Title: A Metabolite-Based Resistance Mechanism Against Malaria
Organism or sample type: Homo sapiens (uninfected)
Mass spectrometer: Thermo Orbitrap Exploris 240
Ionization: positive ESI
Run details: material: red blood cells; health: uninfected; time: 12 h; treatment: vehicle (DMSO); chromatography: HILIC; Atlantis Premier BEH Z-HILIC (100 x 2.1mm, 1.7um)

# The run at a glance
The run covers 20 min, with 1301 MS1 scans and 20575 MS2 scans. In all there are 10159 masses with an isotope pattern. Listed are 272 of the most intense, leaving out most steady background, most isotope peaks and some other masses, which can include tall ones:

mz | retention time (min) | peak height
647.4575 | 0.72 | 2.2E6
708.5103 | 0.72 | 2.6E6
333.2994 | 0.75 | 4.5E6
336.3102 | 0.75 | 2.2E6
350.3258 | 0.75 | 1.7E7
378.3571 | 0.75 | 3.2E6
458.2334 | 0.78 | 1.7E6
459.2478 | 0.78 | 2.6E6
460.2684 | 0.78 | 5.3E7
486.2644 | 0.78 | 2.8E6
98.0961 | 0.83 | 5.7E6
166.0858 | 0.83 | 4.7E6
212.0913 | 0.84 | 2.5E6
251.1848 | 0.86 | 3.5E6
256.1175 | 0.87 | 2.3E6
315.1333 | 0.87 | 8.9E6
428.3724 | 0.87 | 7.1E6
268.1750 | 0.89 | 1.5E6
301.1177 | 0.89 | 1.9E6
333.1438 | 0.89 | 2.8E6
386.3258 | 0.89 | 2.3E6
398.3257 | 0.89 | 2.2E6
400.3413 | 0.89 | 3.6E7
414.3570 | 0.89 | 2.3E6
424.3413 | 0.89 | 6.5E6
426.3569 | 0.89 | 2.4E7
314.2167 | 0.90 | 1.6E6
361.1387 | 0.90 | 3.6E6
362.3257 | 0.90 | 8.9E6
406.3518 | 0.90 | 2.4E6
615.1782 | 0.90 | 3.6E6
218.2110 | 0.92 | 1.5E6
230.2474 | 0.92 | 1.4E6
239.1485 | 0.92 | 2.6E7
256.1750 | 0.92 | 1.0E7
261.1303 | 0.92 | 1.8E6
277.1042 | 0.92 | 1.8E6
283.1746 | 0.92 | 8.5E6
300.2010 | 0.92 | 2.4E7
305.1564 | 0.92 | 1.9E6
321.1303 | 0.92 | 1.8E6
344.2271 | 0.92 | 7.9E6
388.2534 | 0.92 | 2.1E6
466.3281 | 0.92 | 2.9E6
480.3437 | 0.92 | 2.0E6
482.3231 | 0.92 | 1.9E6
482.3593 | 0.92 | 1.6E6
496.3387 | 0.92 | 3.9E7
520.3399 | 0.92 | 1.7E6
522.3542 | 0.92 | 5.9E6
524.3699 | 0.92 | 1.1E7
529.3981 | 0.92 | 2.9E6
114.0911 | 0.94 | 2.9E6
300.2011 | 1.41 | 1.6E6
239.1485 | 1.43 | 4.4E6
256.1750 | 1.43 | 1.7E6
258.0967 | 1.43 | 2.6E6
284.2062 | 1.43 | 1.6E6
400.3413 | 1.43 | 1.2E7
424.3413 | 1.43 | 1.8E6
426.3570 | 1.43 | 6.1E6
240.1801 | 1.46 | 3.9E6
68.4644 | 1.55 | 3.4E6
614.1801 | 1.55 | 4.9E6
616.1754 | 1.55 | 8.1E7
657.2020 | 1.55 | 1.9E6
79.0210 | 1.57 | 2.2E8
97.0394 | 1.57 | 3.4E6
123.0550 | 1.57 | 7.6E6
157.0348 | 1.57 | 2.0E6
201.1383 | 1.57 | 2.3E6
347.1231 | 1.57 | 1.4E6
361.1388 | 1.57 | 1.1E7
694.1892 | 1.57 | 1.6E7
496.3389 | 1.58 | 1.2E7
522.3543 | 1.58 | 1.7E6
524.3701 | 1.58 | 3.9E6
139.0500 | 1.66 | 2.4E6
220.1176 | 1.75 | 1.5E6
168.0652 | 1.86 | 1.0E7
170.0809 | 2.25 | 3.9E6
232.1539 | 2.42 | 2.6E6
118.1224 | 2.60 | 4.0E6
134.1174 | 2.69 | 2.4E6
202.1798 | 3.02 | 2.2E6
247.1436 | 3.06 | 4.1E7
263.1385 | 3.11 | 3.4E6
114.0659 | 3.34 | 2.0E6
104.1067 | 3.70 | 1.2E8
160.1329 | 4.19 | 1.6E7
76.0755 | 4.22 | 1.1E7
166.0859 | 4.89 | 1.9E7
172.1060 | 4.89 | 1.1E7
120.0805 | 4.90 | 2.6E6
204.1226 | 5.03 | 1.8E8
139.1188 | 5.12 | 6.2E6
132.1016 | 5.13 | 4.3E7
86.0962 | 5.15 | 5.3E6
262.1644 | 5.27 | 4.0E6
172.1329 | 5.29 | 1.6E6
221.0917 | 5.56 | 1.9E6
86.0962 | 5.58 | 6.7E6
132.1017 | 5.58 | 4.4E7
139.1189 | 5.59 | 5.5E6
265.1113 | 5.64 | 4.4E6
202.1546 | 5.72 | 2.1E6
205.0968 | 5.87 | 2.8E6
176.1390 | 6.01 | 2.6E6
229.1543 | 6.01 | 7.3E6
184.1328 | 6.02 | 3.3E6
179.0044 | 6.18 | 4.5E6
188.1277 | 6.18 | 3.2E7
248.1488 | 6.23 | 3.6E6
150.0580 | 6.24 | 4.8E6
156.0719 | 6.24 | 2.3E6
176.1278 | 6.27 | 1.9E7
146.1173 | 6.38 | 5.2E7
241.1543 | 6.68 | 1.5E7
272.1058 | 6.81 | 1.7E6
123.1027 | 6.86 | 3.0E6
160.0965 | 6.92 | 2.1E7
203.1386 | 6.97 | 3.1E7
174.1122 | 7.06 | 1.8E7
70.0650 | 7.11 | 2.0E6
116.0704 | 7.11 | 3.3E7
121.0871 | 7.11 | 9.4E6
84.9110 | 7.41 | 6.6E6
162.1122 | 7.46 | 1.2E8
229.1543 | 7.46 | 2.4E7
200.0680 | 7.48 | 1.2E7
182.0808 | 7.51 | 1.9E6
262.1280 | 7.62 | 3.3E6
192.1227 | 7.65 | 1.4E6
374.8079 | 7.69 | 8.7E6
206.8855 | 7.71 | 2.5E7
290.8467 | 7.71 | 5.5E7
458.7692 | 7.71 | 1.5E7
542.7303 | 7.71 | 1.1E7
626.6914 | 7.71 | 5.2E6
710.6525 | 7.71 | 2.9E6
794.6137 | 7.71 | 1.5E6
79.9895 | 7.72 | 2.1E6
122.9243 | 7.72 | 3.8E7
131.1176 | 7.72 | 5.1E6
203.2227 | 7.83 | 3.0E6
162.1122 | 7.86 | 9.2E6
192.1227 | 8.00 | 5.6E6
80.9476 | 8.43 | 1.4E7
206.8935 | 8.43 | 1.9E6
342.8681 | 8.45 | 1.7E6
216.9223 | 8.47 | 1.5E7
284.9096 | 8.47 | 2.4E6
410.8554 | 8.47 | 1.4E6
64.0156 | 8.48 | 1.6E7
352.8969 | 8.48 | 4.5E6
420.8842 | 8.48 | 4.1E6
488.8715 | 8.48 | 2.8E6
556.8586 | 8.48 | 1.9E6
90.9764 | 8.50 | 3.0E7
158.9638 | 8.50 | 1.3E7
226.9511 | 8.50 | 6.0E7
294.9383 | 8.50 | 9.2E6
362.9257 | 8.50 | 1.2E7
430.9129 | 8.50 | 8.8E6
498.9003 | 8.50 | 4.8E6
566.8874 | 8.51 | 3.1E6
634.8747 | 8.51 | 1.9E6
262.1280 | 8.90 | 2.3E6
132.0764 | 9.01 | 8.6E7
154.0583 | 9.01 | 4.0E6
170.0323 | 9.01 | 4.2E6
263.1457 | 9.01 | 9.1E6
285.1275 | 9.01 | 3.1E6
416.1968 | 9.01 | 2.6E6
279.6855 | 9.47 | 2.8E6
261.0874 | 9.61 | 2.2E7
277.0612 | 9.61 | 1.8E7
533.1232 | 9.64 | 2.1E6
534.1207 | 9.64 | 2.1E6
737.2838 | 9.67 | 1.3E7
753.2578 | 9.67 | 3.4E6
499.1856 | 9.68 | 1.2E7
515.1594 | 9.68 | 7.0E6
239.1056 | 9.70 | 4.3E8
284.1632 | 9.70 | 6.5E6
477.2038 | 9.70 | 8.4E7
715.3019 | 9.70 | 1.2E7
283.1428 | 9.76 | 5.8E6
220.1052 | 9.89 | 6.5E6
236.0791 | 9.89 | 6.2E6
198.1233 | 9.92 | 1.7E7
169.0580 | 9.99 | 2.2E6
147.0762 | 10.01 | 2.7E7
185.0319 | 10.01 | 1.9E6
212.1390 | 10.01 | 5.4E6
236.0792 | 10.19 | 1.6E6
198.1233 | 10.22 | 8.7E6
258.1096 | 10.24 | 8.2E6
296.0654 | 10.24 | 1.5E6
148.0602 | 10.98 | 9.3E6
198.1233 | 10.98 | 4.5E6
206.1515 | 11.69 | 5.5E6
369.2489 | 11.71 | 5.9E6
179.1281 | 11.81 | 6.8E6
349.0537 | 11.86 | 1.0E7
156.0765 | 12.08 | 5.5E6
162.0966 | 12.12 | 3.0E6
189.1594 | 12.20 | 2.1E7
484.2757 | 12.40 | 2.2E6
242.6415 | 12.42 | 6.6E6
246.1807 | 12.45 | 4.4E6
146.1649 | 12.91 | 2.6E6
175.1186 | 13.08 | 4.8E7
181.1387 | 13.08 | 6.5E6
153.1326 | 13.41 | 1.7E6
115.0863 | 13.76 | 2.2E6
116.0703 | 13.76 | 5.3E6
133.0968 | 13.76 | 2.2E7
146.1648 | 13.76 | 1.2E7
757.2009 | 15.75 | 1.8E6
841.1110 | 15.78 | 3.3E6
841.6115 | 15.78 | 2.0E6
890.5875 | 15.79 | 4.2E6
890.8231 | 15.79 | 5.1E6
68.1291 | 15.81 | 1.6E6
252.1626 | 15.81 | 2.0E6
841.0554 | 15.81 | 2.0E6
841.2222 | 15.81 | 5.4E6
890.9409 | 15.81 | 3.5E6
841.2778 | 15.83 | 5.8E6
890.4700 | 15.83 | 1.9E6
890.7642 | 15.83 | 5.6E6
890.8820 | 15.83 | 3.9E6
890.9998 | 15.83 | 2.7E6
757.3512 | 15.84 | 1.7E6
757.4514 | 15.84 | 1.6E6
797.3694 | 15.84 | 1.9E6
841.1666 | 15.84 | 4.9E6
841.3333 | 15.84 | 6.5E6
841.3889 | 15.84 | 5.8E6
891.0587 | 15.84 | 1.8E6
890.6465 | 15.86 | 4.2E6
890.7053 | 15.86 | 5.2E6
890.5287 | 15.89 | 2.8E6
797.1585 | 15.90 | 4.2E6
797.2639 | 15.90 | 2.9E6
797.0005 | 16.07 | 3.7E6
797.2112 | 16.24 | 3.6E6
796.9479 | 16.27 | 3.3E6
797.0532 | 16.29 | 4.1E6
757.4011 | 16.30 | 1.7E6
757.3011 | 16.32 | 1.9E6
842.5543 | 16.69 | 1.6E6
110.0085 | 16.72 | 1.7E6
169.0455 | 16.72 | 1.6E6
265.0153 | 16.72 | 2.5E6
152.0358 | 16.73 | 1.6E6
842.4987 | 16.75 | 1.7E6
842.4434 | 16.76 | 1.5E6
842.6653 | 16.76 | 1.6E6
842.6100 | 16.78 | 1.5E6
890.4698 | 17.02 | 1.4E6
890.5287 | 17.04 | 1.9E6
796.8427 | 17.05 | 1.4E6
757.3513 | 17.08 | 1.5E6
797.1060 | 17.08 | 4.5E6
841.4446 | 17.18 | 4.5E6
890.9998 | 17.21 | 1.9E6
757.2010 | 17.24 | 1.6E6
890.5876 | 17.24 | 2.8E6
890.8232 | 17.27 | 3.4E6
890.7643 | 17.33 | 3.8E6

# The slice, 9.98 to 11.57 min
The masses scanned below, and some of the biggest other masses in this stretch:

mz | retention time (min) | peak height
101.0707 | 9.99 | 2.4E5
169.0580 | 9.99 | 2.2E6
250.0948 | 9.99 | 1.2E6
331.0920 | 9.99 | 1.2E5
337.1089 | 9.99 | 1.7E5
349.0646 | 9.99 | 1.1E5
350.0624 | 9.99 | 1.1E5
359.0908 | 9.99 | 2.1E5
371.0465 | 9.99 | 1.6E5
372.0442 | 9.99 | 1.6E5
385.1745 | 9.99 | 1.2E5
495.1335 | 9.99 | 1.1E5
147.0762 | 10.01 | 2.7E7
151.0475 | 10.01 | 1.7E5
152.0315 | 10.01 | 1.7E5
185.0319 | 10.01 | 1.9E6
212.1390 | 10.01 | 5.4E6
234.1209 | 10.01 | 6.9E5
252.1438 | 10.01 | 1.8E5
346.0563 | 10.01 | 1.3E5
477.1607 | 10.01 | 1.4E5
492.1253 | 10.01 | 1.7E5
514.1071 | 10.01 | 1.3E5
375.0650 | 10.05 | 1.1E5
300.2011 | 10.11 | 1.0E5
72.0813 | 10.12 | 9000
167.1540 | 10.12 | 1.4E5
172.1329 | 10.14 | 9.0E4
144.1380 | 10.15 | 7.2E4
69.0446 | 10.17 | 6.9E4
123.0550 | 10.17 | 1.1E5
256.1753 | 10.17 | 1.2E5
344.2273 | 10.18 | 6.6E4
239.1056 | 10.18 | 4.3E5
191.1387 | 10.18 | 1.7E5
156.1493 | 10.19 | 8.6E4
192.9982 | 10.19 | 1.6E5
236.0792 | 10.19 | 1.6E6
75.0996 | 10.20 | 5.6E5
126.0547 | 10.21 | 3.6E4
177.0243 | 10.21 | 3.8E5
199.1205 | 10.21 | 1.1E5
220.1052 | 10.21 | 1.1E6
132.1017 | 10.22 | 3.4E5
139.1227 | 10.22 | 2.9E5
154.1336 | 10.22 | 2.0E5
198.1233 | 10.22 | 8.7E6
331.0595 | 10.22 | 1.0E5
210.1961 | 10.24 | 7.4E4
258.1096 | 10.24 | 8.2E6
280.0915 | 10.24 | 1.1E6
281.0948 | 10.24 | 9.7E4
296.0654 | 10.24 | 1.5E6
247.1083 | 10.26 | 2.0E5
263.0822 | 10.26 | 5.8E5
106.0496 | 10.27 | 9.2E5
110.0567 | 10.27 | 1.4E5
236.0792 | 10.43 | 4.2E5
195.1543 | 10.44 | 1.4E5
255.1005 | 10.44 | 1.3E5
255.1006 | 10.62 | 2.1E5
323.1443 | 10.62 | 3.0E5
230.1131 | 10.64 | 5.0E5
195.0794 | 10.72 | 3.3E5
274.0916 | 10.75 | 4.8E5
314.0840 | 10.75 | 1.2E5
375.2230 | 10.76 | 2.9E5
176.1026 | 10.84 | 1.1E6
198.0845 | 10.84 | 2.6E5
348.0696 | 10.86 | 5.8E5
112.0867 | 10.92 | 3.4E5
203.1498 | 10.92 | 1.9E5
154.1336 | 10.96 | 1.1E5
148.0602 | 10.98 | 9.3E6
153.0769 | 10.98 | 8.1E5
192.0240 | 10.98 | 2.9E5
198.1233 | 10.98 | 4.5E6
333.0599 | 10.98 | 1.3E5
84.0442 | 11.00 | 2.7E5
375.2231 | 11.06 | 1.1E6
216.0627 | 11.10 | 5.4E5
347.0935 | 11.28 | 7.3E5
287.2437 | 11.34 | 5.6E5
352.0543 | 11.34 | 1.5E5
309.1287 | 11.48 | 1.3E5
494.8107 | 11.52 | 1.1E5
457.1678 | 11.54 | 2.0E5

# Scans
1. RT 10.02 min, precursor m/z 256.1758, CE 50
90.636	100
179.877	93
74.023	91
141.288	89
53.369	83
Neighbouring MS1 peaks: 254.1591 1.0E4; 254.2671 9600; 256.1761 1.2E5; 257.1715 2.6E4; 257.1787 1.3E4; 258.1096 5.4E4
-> Tentative composition C10H26NO6+. This ion alone may not settle the call. Some main peaks are unassigned, so the spectrum may be mixed.

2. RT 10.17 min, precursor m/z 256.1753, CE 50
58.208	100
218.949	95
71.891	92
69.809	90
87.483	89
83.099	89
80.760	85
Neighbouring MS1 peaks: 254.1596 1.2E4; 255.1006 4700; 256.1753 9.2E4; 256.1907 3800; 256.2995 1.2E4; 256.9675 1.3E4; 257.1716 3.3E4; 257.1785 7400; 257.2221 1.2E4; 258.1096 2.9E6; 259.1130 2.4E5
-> The ion is C10H26NO6+. This ion alone may not settle the call. Some main peaks are unassigned, so the spectrum may be mixed.

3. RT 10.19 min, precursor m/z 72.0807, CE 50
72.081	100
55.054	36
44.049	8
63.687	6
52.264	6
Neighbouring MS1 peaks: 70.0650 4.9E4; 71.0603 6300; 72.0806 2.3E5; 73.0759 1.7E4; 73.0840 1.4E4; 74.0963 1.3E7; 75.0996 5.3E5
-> C4H10N+; most likely C4H9N as [M+H]+. No structure assigned. Confidence 0.88.
Assigned peaks: 44.049 C2H6N+; 55.054 C4H7+; 72.081 C4H10N+ precursor
Structure candidates, most likely first: Pyrrolidine, C1CCNC1 as [M+H]+ (22%); 1-aminobutan-2-ol, CCC(O)CN as [M+H-H2O]+ (3%); none of these (75%)

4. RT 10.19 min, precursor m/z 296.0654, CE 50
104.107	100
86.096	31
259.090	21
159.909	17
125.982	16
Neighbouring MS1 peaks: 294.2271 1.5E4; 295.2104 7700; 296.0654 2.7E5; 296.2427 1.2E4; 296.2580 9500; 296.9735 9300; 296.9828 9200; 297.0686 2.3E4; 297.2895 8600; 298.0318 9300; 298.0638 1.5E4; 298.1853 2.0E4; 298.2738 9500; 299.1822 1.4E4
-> [M+K]+ of C8H20NO6P; a weak lead is Glycero-3-phosphocholine, C[N+](C)(C)CCOP(=O)([O-])OCC(O)CO or something close to it. Confidence 0.53.
Assigned peaks: 86.096 C5H12N+; 104.107 C5H14NO+
Structure candidates for C8H20NO6P [M+K]+, most likely first: Glycero-3-phosphocholine, C[N+](C)(C)CCOP(=O)([O-])OCC(O)CO (49%); none of these (51%)

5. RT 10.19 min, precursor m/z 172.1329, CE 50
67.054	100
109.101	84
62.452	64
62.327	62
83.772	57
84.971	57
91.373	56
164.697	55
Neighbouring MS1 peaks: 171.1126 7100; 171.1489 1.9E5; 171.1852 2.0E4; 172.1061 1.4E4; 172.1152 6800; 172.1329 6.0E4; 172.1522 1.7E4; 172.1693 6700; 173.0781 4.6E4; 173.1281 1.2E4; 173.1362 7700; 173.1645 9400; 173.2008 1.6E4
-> The ion is C9H18NO2+. Some main peaks are unassigned, so the spectrum may be mixed.

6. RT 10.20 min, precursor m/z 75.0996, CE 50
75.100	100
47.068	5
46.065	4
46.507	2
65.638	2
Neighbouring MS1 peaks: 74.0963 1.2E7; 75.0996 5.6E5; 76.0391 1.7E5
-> The ion is C4H12N+. What was isolated is the M+1 isotope of that ion.

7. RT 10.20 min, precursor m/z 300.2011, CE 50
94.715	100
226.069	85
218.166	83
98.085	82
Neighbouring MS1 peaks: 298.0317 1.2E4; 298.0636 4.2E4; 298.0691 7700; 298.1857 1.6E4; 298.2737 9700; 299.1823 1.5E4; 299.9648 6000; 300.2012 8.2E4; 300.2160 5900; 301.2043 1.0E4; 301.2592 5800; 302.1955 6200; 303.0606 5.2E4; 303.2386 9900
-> Tentative composition C12H30NO7+. This ion alone may not settle the call. Some main peaks are unassigned, so the spectrum may be mixed.

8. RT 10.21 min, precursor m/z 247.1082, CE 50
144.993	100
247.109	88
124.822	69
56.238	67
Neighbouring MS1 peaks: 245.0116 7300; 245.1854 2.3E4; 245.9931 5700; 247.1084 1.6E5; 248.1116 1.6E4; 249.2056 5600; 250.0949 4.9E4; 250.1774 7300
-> The ion is C8H20N2NaO3S+. This ion alone may not settle the call.

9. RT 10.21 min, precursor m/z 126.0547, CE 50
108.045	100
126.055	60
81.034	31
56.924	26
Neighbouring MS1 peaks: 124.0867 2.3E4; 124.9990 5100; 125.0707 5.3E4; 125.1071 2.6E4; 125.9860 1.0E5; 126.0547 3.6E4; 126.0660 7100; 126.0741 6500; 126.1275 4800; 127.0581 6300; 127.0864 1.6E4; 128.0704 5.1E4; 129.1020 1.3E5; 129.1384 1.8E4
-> C6H8NO2+; most likely C6H7NO2 as [M+H]+. No structure assigned. Confidence 0.74. The spectrum may be mixed.
Assigned peaks: 81.034 C5H5O+; 108.045 C6H6NO+; 126.055 C6H8NO2+ precursor
Structure candidates for C6H7NO2 [M+H]+, most likely first: 3,4-dihydroazepine-2,7-dione, O=C1C=CCCC(=O)N1 (7%); 1,4-oxazepin-7-ylmethanol, OCC1=CC=NC=CO1 (3%); none of these (90%)

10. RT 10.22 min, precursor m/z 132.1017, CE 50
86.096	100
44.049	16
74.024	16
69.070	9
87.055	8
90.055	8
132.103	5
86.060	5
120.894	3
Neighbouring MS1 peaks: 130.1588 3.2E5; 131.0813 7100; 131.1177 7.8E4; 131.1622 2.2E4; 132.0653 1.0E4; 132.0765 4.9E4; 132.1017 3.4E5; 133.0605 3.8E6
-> Likely Leucine, CC(C)CC(N)C(=O)O or a close isomer (C6H13NO2, [M+H]+). Confidence 0.80. Class: Carboxylic acids and derivatives.
Assigned peaks: 44.049 C2H6N+; 69.070 C5H9+; 74.024 C2H4NO2+; 86.060 C4H8NO+; 86.096 C5H12N+; 90.055 C3H8NO2+; 132.103 C6H14NO2+ precursor

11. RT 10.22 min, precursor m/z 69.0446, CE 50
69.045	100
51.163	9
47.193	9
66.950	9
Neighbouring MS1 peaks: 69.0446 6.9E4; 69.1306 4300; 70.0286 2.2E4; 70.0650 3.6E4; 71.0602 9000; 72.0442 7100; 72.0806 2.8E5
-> The ion is C3H5N2+. This ion alone may not settle the call.

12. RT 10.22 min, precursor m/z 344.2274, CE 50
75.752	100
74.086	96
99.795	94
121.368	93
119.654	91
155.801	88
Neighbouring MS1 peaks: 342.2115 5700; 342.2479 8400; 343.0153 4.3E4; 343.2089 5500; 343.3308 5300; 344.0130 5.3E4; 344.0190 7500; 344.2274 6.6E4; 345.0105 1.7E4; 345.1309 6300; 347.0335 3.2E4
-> Tentative composition C14H34NO8+. A better scan would help confirm this. Some main peaks are unassigned, so the spectrum may be mixed.

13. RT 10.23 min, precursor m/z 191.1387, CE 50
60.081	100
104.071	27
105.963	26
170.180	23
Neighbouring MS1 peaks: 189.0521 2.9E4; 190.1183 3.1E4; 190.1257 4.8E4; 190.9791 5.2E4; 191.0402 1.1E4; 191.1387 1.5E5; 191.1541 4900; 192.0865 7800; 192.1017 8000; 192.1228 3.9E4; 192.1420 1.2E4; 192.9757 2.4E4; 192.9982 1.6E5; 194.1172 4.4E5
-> C8H19N2O3+; most likely C8H18N2O3 as [M+H]+. No structure assigned. Confidence 0.74.
Assigned peaks: 60.081 C3H10N+; 104.071 C4H10NO2+

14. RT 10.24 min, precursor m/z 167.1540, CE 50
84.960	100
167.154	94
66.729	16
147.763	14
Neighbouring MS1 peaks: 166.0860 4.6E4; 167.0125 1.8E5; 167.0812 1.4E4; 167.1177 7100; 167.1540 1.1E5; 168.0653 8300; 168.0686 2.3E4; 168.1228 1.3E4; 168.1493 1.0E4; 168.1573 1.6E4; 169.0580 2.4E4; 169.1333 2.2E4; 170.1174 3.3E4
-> Likely inorganic or metal-containing ion. A better scan would help confirm this. Confidence 0.78. The spectrum may be mixed.

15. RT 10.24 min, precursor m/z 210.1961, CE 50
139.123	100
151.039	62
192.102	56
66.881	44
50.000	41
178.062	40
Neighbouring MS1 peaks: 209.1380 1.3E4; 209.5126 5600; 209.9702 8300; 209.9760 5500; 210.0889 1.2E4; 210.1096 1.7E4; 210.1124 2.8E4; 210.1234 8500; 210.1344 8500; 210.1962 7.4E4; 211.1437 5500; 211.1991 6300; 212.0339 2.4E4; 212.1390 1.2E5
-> The ion is C12H24N3+. A better scan would help confirm this. Some main peaks are unassigned, so the spectrum may be mixed. The spectrum may be mixed.

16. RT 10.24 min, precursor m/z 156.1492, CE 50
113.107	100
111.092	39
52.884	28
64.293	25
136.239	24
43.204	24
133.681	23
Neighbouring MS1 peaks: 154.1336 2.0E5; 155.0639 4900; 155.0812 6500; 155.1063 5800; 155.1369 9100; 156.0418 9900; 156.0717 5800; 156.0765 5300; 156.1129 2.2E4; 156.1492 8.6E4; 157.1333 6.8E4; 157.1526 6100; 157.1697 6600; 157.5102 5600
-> The ion is C8H18N3+. Confidence 1.00.
Assigned peaks: 111.092 C6H11N2+; 113.107 C6H13N2+

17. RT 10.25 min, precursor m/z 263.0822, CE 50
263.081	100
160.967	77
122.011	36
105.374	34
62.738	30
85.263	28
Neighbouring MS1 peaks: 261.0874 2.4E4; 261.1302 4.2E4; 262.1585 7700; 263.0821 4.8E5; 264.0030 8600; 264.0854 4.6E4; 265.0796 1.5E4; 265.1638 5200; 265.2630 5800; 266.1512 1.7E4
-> The ion is C8H20KN2O3S+. This ion alone may not settle the call.

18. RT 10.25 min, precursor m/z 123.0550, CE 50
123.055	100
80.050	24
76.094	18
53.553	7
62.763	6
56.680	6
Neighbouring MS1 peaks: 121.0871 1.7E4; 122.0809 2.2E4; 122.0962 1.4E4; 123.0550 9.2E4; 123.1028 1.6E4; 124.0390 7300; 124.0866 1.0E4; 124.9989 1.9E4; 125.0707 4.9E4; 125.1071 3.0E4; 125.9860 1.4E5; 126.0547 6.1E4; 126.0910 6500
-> The ion is C6H7N2O+. A better scan would help confirm this.

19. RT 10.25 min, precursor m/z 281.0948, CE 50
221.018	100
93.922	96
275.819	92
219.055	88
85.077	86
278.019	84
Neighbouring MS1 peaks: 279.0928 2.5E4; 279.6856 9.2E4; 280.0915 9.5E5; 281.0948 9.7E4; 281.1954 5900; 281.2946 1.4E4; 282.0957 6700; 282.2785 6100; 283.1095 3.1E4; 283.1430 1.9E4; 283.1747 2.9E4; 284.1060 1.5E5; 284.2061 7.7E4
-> The ion is C8H20NNaO6P+. What was isolated is the M+1 isotope of that ion.

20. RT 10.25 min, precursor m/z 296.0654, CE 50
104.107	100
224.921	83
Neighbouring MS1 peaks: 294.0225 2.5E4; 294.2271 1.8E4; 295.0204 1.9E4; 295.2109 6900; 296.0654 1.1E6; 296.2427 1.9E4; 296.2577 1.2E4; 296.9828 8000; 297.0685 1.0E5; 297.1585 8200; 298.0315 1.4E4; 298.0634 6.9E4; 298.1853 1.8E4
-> Likely Glycero-3-phosphocholine, C[N+](C)(C)CCOP(=O)([O-])OCC(O)CO (C8H20NO6P, [M+K]+). Confidence 0.85. Class: Glycerophospholipids. This ion alone may not settle the call.
Assigned peaks: 104.107 C5H14NO+ choline

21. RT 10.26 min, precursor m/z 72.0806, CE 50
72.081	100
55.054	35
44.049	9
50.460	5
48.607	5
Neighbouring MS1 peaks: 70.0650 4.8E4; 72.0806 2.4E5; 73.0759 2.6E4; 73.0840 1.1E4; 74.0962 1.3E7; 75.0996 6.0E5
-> C4H10N+; most likely C4H9N as [M+H]+. No structure assigned. Confidence 0.88.
Assigned peaks: 44.049 C2H6N+; 55.054 C4H7+; 72.081 C4H10N+ precursor
Structure candidates, most likely first: Pyrrolidine, C1CCNC1 as [M+H]+ (22%); 1-aminobutan-2-ol, CCC(O)CN as [M+H-H2O]+ (3%); none of these (75%)

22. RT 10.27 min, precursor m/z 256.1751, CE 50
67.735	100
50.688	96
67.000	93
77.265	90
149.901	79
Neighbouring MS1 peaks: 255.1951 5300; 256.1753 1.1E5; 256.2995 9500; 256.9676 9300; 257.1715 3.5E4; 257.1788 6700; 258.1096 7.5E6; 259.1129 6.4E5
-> The ion is C10H26NO6+. This ion alone may not settle the call. Some main peaks are unassigned, so the spectrum may be mixed.

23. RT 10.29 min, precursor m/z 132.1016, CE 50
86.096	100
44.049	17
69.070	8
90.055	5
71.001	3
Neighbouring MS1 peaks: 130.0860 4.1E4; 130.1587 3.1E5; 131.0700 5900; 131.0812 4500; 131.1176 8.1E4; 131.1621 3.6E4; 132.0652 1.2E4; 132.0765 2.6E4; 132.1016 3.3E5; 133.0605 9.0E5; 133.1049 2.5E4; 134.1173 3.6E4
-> Likely Leucine, CC(C)CC(N)C(=O)O or a close isomer (C6H13NO2, [M+H]+). Confidence 0.82. Class: Carboxylic acids and derivatives.
Assigned peaks: 44.049 C2H6N+; 69.070 C5H9+; 86.096 C5H12N+; 90.055 C3H8NO2+

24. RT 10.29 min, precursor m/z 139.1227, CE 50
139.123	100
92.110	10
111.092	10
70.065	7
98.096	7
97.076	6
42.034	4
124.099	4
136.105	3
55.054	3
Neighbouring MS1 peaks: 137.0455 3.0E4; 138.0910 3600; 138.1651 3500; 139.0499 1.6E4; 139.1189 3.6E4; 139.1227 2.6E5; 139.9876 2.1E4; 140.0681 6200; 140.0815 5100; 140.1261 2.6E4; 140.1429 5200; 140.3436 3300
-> The ion is C8H15N2+. Confidence 1.00.
Assigned peaks: 42.034 C2H4N+; 55.054 C4H7+; 70.065 C4H8N+; 97.076 C5H9N2+; 98.096 C6H12N+; 111.092 C6H11N2+; 139.123 C8H15N2+ precursor

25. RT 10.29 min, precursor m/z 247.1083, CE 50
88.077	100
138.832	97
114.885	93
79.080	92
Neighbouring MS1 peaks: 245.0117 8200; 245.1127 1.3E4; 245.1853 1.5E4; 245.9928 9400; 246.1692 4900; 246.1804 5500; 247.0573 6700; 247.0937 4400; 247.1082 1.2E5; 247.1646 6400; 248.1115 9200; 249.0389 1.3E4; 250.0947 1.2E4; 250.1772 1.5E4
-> Tentative composition C8H20N2NaO3S+. This ion alone may not settle the call. Some main peaks are unassigned, so the spectrum may be mixed.

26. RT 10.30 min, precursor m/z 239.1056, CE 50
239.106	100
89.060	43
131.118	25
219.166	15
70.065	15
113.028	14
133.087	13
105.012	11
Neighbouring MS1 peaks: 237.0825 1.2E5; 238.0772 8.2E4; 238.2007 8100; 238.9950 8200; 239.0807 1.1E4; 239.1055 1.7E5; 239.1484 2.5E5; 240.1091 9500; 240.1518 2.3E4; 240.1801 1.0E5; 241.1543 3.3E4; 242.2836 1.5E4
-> Tentative composition C8H19N2O4S+. Confidence 0.54. The spectrum may be mixed.
Assigned peaks: 70.065 C4H8N+; 89.060 C4H9O2+; 105.012 C2H5N2OS+; 131.118 C6H15N2O+; 239.106 C8H19N2O4S+ precursor
Structure candidates for C8H18N2O4S [M+H]+, most likely first: 4-(2-Hydroxyethyl)-1-piperazineethanesulfonic acid, O=S(=O)(O)CCN1CCN(CCO)CC1 (16%); none of these (84%)

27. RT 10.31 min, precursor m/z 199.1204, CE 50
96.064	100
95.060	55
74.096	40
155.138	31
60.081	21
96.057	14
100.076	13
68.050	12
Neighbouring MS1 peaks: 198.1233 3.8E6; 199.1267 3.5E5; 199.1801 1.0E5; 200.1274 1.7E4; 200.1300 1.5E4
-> Small ions: 100.076 C5H10NO+, 95.060 C5H7N2+, 74.096 C4H12N+, 68.050 C4H6N+, 60.081 C3H10N+. Formula: undetermined. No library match. The spectrum may be mixed.

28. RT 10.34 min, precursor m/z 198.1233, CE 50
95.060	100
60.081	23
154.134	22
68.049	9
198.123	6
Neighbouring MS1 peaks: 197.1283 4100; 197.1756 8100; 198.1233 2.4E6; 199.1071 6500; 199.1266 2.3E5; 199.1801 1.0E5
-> Likely Hercynine, C[N+](C)(C)C(Cc1cnc[nH]1)C(=O)[O-] (C9H15N3O2, [M+H]+). Confidence 0.71. Class: Carboxylic acids and derivatives.
Assigned peaks: 60.081 C3H10N+ protonated trimethylamine; 68.049 C4H6N+; 95.060 C5H7N2+; 154.134 C8H16N3+; 198.123 C9H16N3O2+ precursor
Structure candidates for C9H15N3O2 [M+H]+, most likely first: Hercynine, C[N+](C)(C)C(Cc1cnc[nH]1)C(=O)[O-] (71%); none of these (29%)

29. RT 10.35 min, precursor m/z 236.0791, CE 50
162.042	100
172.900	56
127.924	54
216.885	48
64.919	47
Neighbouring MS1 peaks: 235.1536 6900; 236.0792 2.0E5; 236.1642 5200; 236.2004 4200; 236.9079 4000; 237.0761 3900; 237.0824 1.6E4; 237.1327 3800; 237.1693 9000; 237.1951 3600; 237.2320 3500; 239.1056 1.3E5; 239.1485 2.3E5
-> Comes out with scan 28, and together they fit one molecule, C9H15N3O2, as [M+H]+ there and [M+K]+ here. That would make the ion C9H15KN3O2+.

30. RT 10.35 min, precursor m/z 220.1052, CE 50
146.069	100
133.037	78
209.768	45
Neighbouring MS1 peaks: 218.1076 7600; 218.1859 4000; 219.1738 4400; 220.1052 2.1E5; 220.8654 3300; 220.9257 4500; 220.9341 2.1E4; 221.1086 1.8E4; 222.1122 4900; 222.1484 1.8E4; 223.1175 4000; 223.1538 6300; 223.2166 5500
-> Elutes with scan 28, and together they fit one molecule, C9H15N3O2, as [M+H]+ there and [M+Na]+ here. The ion is then C9H15N3NaO2+.
Assigned peaks: 133.037 C5H6N2NaO+; 146.069 C6H9N3Na+

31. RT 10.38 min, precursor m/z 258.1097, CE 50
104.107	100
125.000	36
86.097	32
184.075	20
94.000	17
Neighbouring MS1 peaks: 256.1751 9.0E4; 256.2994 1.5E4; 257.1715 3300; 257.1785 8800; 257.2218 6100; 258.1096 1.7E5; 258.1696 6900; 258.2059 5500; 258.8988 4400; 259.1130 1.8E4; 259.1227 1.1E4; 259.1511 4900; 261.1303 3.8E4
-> Comes out with scan 20, and the two masses fit one molecule, C8H20NO6P, as [M+K]+ there and [M+H]+ here. Going by this scan only: Tentative formulas, best first: C8H21NO6P+ 0.73. Under C8H21NO6P+: assigned product ions: 125.000 C2H6O4P+, 104.107 C5H14NO+, 86.097 C5H12N+. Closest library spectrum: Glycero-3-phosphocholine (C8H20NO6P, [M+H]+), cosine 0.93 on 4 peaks; too weak to name it.

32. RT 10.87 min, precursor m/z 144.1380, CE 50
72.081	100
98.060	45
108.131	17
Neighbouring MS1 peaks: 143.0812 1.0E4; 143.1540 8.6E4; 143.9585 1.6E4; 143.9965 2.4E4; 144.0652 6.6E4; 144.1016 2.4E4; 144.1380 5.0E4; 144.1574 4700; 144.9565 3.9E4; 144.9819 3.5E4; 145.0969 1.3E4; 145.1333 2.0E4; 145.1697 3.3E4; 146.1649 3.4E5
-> C8H18NO+; most likely C8H17NO as [M+H]+. No structure assigned. Confidence 0.86. The spectrum may be mixed.
Assigned peaks: 72.081 C4H10N+

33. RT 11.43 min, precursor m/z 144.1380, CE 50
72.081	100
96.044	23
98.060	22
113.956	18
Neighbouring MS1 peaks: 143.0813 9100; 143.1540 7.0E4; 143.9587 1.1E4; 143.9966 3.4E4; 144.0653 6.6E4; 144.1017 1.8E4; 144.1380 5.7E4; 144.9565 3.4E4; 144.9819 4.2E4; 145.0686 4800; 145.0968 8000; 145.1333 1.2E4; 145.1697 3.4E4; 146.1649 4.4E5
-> C8H18NO+; most likely C8H17NO as [M+H]+. No structure assigned. Confidence 0.71. The spectrum may be mixed.
Assigned peaks: 72.081 C4H10N+

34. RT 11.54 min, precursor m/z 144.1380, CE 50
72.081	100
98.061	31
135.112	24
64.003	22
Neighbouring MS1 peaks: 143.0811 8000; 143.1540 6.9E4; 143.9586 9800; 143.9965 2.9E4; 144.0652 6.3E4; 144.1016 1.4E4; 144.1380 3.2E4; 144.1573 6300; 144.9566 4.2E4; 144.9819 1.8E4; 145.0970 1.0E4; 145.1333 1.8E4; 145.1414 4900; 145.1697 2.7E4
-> C8H18NO+; most likely C8H17NO as [M+H]+. No structure assigned. Confidence 0.73. The spectrum may be mixed.
Assigned peaks: 72.081 C4H10N+

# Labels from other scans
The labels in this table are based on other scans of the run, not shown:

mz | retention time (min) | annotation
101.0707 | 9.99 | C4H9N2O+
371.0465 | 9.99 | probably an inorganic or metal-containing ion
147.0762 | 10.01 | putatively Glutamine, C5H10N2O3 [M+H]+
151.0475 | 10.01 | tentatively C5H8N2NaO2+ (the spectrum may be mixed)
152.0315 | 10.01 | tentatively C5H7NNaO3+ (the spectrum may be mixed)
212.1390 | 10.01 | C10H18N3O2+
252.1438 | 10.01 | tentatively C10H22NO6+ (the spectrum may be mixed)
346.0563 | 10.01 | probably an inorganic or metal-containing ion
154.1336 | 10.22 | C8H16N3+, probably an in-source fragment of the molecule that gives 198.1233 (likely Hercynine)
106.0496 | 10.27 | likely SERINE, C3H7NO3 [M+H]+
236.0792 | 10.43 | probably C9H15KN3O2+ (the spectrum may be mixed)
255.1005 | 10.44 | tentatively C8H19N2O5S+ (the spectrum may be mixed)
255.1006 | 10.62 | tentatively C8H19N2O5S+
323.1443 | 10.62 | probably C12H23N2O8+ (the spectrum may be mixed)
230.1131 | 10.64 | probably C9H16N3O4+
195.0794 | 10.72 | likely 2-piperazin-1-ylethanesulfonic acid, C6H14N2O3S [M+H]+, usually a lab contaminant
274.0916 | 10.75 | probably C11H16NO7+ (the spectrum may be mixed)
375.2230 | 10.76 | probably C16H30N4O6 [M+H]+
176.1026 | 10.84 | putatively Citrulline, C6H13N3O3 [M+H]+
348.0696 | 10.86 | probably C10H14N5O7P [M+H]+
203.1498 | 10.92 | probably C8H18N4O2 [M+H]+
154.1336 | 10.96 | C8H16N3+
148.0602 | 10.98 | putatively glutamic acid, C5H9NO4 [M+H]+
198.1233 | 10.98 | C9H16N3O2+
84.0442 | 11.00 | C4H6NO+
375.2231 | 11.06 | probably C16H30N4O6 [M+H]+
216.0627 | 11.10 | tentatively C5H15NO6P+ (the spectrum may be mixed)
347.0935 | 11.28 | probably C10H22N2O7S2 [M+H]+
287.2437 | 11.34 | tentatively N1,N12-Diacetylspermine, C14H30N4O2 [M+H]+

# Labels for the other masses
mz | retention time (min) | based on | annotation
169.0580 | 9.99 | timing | probably [M+Na]+ of the molecule that gives 147.0762 (putatively Glutamine)
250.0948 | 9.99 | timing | probably [M+K]+ of the molecule that gives 212.1390 (C10H17N3O2)
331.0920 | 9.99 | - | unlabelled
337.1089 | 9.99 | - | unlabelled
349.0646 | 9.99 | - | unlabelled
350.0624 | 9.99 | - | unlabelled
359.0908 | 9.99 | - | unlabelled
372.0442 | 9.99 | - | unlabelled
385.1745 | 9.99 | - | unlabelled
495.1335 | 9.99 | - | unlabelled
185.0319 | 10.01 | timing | probably [M+K]+ of the molecule that gives 147.0762 (putatively Glutamine)
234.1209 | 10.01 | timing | probably [M+Na]+ of the molecule that gives 212.1390 (C10H17N3O2)
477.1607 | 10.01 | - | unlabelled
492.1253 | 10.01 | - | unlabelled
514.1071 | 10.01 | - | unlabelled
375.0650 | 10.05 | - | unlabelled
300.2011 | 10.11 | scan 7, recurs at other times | tentatively C12H30NO7+ (the spectrum may be mixed) (perhaps background, or a peak's tail)
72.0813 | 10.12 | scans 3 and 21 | probably C4H9N [M+H]+
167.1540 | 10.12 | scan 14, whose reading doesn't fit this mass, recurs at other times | unlabelled (perhaps background, or a peak's tail)
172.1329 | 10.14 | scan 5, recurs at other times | probably C9H18NO2+ (the spectrum may be mixed) (perhaps background, or a peak's tail)
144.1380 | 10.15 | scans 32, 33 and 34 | probably C8H17NO [M+H]+ (the spectrum may be mixed)
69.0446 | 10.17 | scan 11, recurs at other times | probably C3H5N2+ (perhaps background, or a peak's tail)
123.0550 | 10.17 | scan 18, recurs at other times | probably C6H7N2O+ (perhaps background, or a peak's tail)
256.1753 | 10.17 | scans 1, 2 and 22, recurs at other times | tentatively C10H26NO6+ (the spectrum may be mixed) (perhaps background, or a peak's tail)
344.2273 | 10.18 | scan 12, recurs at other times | tentatively C14H34NO8+ (the spectrum may be mixed) (perhaps background, or a peak's tail)
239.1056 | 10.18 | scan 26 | tentatively C8H19N2O4S+ (the spectrum may be mixed)
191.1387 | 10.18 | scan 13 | probably C8H18N2O3 [M+H]+
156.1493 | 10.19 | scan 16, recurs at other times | C8H18N3+ (perhaps background, or a peak's tail)
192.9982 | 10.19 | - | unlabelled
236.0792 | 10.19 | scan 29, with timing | probably [M+K]+ of the molecule that gives 198.1233 (likely Hercynine)
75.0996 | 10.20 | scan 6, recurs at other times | perhaps an isotope peak of C4H12N+ (perhaps background, or a peak's tail)
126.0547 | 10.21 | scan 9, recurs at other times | probably C6H7NO2 [M+H]+ (the spectrum may be mixed) (perhaps background, or a peak's tail)
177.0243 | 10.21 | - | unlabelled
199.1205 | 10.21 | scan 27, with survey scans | probably an isotope peak of 198.1233
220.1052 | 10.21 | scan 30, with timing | probably [M+Na]+ of the molecule that gives 198.1233 (likely Hercynine)
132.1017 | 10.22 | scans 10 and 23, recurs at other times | likely Leucine or an isomer, C6H13NO2 [M+H]+ (perhaps background, or a peak's tail)
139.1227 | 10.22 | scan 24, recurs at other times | C8H15N2+ (perhaps background, or a peak's tail)
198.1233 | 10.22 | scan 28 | likely Hercynine, C9H15N3O2 [M+H]+
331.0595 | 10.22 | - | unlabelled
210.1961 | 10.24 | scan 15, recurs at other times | probably C12H24N3+ (the spectrum may be mixed) (perhaps background, or a peak's tail)
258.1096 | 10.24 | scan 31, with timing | probably [M+H]+ of the molecule that gives 296.0654 (likely Glycero-3-phosphocholine)
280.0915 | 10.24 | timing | probably [M+Na]+ of the molecule that gives 296.0654 (likely Glycero-3-phosphocholine)
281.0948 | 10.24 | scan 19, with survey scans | probably an isotope peak of 280.0915
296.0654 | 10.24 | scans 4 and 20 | likely Glycero-3-phosphocholine, C8H20NO6P [M+K]+
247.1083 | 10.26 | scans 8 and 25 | probably C8H20N2NaO3S+
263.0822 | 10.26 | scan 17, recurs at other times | probably C8H20KN2O3S+ (perhaps background, or a peak's tail)
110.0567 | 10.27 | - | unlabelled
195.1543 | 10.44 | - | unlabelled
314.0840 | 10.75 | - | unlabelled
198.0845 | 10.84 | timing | probably [M+Na]+ of the molecule that gives 176.1026 (putatively Citrulline)
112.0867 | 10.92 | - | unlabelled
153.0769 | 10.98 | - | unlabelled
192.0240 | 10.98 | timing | probably [M+2Na-H]+ of the molecule that gives 148.0602 (putatively glutamic acid)
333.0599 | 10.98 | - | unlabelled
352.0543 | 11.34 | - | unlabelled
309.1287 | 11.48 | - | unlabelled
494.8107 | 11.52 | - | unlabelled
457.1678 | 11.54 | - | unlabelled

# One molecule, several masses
- At 10.01 min, 3 masses probably come from one molecule, putatively Glutamine (C5H10N2O3): 147.0762 [M+H]+, 169.0580 [M+Na]+ and 185.0319 [M+K]+.
- At 10.01 min, 3 masses probably come from one molecule, C10H17N3O2: 212.1390 [M+H]+, 234.1209 [M+Na]+ and 250.0948 [M+K]+.
- At 10.22 min, 4 masses probably come from one molecule, likely Hercynine (C9H15N3O2): 198.1233 [M+H]+, 220.1052 [M+Na]+, 236.0792 [M+K]+ and 154.1336 fragment.
- At 10.24 min, 3 masses probably come from one molecule, likely Glycero-3-phosphocholine (C8H20NO6P): 296.0654 [M+K]+, 258.1096 [M+H]+ and 280.0915 [M+Na]+.
- At 10.84 min, 2 masses probably come from one molecule, putatively Citrulline (C6H13N3O3): 176.1026 [M+H]+ and 198.0845 [M+Na]+.
- At 10.98 min, 2 masses probably come from one molecule, putatively glutamic acid (C5H9NO4): 148.0602 [M+H]+ and 192.0240 [M+2Na-H]+.